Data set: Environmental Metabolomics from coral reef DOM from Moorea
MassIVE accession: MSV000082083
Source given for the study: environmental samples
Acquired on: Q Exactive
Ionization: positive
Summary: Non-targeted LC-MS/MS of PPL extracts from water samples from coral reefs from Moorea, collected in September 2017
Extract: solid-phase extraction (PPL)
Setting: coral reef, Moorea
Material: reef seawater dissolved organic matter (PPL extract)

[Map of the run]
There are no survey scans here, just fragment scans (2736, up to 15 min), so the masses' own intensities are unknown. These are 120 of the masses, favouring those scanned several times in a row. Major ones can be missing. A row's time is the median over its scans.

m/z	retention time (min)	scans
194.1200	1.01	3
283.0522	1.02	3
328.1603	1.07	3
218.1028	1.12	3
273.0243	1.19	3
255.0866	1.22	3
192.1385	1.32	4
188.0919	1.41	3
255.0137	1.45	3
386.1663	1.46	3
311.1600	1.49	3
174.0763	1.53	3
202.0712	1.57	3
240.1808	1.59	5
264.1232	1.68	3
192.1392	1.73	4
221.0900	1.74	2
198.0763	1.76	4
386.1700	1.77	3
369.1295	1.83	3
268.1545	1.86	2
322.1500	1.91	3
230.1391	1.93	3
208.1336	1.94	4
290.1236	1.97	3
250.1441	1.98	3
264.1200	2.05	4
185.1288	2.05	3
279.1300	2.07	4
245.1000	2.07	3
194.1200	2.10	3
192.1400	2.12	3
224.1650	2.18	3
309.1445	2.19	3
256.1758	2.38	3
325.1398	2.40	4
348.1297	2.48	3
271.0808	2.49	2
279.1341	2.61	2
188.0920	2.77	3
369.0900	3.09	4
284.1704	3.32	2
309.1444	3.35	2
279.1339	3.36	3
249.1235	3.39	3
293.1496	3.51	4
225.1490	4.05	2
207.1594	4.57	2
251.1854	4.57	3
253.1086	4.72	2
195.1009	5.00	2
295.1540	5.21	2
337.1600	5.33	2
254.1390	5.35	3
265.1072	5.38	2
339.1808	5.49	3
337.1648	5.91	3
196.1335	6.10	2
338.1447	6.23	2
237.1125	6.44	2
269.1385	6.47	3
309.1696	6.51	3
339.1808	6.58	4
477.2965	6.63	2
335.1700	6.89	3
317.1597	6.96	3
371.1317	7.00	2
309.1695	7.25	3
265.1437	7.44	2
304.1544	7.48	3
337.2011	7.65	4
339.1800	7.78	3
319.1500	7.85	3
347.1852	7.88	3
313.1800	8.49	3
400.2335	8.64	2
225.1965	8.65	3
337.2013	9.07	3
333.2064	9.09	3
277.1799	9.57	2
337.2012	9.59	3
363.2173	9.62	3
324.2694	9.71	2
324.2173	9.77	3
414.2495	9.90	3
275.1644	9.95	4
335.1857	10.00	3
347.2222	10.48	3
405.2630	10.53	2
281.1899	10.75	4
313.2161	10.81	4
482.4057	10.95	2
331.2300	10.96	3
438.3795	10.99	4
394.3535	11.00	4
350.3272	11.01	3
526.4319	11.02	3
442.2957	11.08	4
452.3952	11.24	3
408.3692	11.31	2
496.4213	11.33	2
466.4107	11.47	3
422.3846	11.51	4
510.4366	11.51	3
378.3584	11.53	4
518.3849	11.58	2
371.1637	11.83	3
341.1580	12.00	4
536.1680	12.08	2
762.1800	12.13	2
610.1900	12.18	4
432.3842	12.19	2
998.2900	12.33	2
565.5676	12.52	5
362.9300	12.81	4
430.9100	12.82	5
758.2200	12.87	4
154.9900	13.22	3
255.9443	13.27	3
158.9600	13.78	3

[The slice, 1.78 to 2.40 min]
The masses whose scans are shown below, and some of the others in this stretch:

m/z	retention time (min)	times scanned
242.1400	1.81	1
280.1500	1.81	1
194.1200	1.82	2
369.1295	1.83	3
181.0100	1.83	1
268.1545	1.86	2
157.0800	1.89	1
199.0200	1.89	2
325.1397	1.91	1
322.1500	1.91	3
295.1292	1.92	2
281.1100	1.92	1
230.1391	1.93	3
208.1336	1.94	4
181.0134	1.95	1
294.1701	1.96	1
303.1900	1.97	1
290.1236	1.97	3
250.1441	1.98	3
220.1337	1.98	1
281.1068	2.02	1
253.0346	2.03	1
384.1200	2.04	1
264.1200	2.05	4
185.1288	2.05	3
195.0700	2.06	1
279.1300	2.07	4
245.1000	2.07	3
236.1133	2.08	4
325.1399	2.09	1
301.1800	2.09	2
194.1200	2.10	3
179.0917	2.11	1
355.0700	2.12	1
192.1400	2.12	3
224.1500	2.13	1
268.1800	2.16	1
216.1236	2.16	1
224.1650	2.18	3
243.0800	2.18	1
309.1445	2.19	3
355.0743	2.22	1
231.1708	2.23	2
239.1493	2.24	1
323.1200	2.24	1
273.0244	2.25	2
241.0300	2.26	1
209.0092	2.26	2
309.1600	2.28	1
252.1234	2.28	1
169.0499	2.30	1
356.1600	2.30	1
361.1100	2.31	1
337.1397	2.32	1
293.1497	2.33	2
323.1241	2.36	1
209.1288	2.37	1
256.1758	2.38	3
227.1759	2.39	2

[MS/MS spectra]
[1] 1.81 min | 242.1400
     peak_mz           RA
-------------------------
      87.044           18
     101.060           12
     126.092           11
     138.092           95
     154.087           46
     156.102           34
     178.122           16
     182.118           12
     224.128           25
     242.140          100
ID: Ion C12H20NO4+, likely [M+H]+ of C12H19NO4; structure open. (p = 0.89).
Fragment ions:
87.044 C4H7O2+ (loss of C8H13NO2)
101.060 C5H9O2+ (loss of C7H11NO2)
126.092 C7H12NO+ (loss of C5H8O3)
138.092 C8H12NO+ (loss of C4H8O3)
154.087 C8H12NO2+ (loss of C4H8O2)
156.102 C8H14NO2+ (loss of C4H6O2)
178.122 C11H16NO+ (loss of CH2O2 + H2O)
182.118 C10H16NO2+ (loss of C2H4O2)
224.128 C12H18NO3+ (loss of H2O)
242.140 C12H20NO4+ precursor

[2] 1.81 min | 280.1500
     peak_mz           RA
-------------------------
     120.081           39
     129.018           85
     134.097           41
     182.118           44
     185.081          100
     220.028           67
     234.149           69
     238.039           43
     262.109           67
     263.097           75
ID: Small ions: 134.097 C9H12N+, 129.018 C5H5O4+, 120.081 C8H10N+. Commonly read as 120.081 (phenylalanine immonium), though other structures fit. Formula: undetermined. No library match.

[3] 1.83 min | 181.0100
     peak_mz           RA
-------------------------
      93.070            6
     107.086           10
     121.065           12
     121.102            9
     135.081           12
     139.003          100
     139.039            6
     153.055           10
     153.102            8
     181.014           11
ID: Formula: undetermined. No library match.

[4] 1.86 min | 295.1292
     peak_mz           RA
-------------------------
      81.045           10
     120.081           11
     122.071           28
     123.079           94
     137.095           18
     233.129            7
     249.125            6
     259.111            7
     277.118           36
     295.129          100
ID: The ion is C14H19N2O5+. This scan alone may not settle the call.

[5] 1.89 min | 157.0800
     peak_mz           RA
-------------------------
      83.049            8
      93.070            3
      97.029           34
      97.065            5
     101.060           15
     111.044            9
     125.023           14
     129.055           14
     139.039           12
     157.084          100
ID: Small ions: 93.070 C7H9+. Formula: undetermined. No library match.

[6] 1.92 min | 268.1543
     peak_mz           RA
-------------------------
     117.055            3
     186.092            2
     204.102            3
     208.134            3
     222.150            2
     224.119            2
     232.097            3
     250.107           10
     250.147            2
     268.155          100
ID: Best ion formula, uncertain: C14H22NO4+.

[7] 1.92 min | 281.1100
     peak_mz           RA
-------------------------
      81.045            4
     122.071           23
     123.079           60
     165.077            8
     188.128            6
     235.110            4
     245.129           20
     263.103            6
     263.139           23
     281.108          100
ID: Small ions: 81.045 C4H5N2+. Formula: undetermined. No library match.

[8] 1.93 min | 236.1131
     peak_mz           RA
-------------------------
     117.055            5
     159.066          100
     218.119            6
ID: [M+NH4]+ of C9H14O6, probably triacetin, CC(=O)OCC(COC(C)=O)OC(C)=O. (p = 0.82).
Candidates for C9H14O6 [M+NH4]+, with the chance of each:
triacetin, CC(=O)OCC(COC(C)=O)OC(C)=O (0.82)
1,1-diacetyloxypropan-2-yl acetate, CC(=O)OC(C)C(OC(C)=O)OC(C)=O (0.04)
other (0.14)
Fragment ions:
117.055 C5H9O3+ (loss of C4H9NO3)
159.066 C7H11O4+ (loss of C2H7NO2)

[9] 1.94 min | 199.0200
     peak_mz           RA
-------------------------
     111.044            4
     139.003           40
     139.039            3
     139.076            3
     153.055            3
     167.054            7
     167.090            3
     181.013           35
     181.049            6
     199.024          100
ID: Formula: undetermined. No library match.

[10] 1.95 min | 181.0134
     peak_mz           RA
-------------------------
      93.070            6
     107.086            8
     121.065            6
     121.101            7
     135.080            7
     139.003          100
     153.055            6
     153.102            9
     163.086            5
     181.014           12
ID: Best ion formula, uncertain: C8H5O5+. (p = 0.72)

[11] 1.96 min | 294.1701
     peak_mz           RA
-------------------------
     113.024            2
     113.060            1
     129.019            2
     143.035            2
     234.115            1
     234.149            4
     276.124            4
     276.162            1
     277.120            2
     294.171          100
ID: Best ion formula, uncertain: C16H24NO4+. (p = 0.81).
Fragment ions:
113.024 C5H5O3+ (loss of C11H19NO)
113.060 C6H9O2+ (loss of C10H15NO2)
129.019 C5H5O4+ (loss of C11H19N)
143.035 C6H7O4+ (loss of C10H17N)
234.149 C14H20NO2+ (loss of C2H4O2)
294.171 C16H24NO4+ precursor

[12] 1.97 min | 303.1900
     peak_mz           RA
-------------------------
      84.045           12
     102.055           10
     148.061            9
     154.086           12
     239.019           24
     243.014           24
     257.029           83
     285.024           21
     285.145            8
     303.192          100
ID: Small ions: 154.086 C8H12NO2+, 148.061 C5H10NO4+, 102.055 C4H8NO2+, 84.045 C4H6NO+. Formula: undetermined. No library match.

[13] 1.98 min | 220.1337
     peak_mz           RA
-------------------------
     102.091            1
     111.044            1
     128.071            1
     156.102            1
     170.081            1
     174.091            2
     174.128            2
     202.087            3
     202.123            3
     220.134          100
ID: Ion C13H18NO2+, likely [M+H]+ of C13H17NO2; structure open. (p = 0.70).
Fragment ions:
102.091 C5H12NO+ (loss of C8H6O)
111.044 C6H7O2+ (loss of C7H11N)
128.071 C6H10NO2+ (loss of C7H8)
156.102 C8H14NO2+ (loss of C5H4)
174.091 C11H12NO+ (loss of C2H6O)
174.128 C12H16N+ (loss of CH2O2)
202.123 C13H16NO+ (loss of H2O)
220.134 C13H18NO2+ precursor

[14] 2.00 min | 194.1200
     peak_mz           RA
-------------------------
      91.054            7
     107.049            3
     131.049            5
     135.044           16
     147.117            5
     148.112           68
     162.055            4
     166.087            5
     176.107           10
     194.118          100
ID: Ion C11H16NO2+, likely [M+H]+ of C11H15NO2; structure open. (p = 0.88).
Fragment ions:
91.054 C7H7+ (loss of C4H9NO2)
107.049 C7H7O+ (loss of C4H9NO)
131.049 C9H7O+
135.044 C8H7O2+ (loss of C3H9N)
148.112 C10H14N+ (loss of CH2O2)
166.087 C9H12NO2+ (loss of C2H4)
176.107 C11H14NO+ (loss of H2O)
194.118 C11H16NO2+ precursor

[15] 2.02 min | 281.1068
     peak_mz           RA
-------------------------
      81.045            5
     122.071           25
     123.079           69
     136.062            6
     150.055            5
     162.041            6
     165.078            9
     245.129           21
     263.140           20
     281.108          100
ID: Ion C12H17N4O2S+, likely [M+H]+ of C12H16N4O2S; structure open. (p = 0.71).
Candidates, with the chance of each:
Cc1ncc(Cn2c(C)c(CCO)sc2=O)c(N)n1 as [M+H]+ (0.37)
Cc1ncc(C[n+]2csc(C(O)CO)c2C)c(N)n1 as [M]+ (0.09)
other (0.54)
Fragment ions:
81.045 C4H5N2+
122.071 C6H8N3+ (loss of C6H9NO2S)
123.079 C6H9N3+•
150.055 C8H8NO2+ (loss of C4H9N3S)
165.078 C7H9N4O+ (loss of C5H8OS)
281.108 C12H17N4O2S+ precursor

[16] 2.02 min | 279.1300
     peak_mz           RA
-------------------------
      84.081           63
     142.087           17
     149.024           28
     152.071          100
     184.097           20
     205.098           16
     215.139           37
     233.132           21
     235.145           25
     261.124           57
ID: Small ions: 152.071 C8H10NO2+, 142.087 C7H12NO2+, 84.081 C5H10N+. Commonly read as 84.081 (lysine or pipecolate immonium), though other structures fit. Formula: undetermined. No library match.

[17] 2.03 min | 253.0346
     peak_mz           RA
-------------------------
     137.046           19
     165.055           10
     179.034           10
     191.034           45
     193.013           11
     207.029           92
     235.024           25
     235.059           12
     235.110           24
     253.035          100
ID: Ion C11H9O7+, likely [M+H]+ of C11H8O7; structure open. (p = 0.86).
Fragment ions:
165.055 C9H9O3+ (loss of C2O4)
179.034 C9H7O4+ (loss of C2H2O3)
191.034 C10H7O4+ (loss of CH2O3)
193.013 C9H5O5+ (loss of C2H4O2)
207.029 C10H7O5+ (loss of CH2O2)
235.024 C11H7O6+ (loss of H2O)
253.035 C11H9O7+ precursor

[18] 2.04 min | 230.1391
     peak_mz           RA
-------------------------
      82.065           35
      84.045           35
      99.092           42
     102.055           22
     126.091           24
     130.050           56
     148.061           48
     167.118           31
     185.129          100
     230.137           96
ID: Small ions: 167.118 C9H15N2O+, 148.061 C5H10NO4+, 130.050 C5H8NO3+, 126.091 C7H12NO+, 102.055 C4H8NO2+, 99.092 C5H11N2+, 84.045 C4H6NO+, 82.065 C5H8N+. Commonly read as 84.045 (glutamate or glutamine fragment), though other structures fit. Formula: undetermined. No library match.

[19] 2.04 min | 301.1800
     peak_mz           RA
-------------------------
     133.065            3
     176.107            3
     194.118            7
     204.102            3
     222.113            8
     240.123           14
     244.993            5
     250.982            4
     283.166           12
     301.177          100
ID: Formula: undetermined. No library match.

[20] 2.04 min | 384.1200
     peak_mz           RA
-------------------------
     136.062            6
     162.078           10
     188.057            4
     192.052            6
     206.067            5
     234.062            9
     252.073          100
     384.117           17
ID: Small ions: 162.078 C7H8N5+, 136.062 C5H6N5+. Formula: undetermined. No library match.

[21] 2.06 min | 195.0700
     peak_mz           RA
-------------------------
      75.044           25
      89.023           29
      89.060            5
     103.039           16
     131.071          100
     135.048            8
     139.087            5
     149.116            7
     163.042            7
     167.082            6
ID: Small ions: 131.071 C6H11O3+, 103.039 C4H7O3+, 89.060 C4H9O2+, 89.023 C3H5O3+, 75.044 C3H7O2+. Formula: undetermined. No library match.

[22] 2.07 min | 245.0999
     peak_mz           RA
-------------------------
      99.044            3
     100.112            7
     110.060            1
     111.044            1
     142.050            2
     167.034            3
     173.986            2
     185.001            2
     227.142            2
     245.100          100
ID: Best ion formula, uncertain: C9H18NaO6+. This scan alone may not settle the call.

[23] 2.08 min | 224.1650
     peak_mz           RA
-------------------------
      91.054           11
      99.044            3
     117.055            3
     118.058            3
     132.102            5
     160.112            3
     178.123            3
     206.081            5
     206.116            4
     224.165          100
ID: Ion C13H22NO2+, likely [M+H]+ of C13H21NO2; structure open.

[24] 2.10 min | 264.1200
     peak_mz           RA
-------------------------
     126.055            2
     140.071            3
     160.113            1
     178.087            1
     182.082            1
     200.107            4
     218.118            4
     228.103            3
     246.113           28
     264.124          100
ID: Small ions: 140.071 C7H10NO2+, 126.055 C6H8NO2+. Formula: undetermined. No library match.

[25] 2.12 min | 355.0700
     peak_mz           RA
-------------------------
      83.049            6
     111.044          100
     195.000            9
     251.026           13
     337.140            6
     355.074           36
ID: Small ions: 111.044 C6H7O2+, 83.049 C5H7O+. Formula: undetermined. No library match.

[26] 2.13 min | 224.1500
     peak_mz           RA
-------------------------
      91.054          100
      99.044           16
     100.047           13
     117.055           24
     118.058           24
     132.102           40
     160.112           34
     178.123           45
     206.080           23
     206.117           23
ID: Likely inorganic or metal-containing ion. This scan alone may not settle the call. (p = 0.76)

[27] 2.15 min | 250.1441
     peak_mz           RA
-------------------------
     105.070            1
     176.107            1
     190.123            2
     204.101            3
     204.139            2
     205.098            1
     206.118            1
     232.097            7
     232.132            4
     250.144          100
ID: The ion is C14H20NO3+. This scan alone may not settle the call.

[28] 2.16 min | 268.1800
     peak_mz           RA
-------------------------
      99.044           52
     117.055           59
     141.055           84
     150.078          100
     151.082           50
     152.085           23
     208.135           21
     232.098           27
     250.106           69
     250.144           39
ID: Formula: undetermined. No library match.

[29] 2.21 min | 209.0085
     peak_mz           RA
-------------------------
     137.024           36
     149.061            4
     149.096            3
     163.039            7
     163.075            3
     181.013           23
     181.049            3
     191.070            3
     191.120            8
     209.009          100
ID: Best ion formula, uncertain: C9H5O6+. (p = 0.89).
Fragment ions:
137.024 C7H5O3+ (loss of C2O3)
181.013 C8H5O5+ (loss of CO)
209.009 C9H5O6+ precursor

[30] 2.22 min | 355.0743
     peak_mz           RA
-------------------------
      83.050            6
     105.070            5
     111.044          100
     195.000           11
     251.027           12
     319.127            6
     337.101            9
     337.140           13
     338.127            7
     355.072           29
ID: Small ions: 111.044 C6H7O2+, 105.070 C8H9+, 83.050 C5H7O+. Tentative formulas, best first: C19H16O5P+ 0.09. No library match.

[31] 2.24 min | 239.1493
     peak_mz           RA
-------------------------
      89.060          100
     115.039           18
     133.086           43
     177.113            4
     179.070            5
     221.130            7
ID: [M+H]+ of C10H22O6, probably pentaethylene glycol, OCCOCCOCCOCCOCCO. (p = 0.82). Likely class: Organooxygen compounds.
Candidates for C10H22O6 [M+H]+, with the chance of each:
pentaethylene glycol, OCCOCCOCCOCCOCCO (0.82)
other (0.18)
Fragment ions:
89.060 C4H9O2+ (loss of C6H14O4)
115.039 C5H7O3+
133.086 C6H13O3+ (loss of C4H10O3)
177.113 C8H17O4+ (loss of C2H6O2)

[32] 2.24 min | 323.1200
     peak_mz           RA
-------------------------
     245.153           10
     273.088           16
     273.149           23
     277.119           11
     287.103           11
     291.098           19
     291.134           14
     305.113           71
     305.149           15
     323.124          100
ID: Formula: undetermined. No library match.

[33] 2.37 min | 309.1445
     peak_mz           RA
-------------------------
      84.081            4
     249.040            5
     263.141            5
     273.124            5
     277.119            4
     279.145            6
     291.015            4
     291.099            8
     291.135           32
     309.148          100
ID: Neutral losses: 2 H2O to 273.124. Tentative formulas, best first: C15H21N2O5+ 0.92. Top candidate: [M+H]+ of C15H20N2O5. Under C15H21N2O5+: peaks explained: 291.135 C15H19N2O4+, 277.119 C14H17N2O4+, 273.124 C15H17N2O3+, 84.081 C5H10N+. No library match.

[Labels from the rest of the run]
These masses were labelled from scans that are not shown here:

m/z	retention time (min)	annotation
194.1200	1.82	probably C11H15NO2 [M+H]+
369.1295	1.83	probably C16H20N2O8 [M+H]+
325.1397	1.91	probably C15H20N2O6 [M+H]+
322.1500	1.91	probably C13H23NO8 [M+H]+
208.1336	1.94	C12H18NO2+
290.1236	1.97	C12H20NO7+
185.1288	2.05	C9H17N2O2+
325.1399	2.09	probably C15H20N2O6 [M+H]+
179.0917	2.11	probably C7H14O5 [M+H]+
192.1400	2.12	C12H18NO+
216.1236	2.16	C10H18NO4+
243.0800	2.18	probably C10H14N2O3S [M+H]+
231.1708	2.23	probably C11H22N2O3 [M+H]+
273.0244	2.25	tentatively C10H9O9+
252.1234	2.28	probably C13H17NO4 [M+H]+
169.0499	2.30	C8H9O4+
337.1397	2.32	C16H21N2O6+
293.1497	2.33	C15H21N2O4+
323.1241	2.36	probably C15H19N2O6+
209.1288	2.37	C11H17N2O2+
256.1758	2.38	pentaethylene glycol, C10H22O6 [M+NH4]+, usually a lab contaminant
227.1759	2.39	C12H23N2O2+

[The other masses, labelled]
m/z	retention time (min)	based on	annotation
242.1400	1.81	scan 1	probably C12H19NO4 [M+H]+
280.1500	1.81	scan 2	no label
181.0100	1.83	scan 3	no label
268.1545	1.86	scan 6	tentatively C14H22NO4+
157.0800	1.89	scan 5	no label
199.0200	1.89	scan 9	no label
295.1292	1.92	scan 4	probably C14H19N2O5+
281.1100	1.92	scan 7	no label
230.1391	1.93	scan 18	no label
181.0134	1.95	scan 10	tentatively C8H5O5+
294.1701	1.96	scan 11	tentatively C16H24NO4+
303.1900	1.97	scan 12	no label
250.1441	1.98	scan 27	probably C14H20NO3+
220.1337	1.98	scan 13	probably C13H17NO2 [M+H]+
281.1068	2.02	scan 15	probably C12H16N4O2S [M+H]+
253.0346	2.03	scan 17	probably C11H8O7 [M+H]+
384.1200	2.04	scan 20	no label
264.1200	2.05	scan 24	no label
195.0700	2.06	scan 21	no label
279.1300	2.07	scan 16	no label
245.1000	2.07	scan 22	tentatively C9H18NaO6+
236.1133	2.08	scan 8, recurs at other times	likely triacetin, C9H14O6 [M+NH4]+ (perhaps background, or a peak's tail)
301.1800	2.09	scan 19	no label
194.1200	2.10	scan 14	probably C11H15NO2 [M+H]+
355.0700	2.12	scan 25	no label
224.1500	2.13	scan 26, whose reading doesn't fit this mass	no label
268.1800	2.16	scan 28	no label
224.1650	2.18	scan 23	probably C13H21NO2 [M+H]+
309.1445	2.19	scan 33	no label
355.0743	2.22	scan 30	no label
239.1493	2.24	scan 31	likely pentaethylene glycol, C10H22O6 [M+H]+, usually a lab contaminant
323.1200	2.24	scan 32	no label
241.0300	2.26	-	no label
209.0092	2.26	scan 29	tentatively C9H5O6+
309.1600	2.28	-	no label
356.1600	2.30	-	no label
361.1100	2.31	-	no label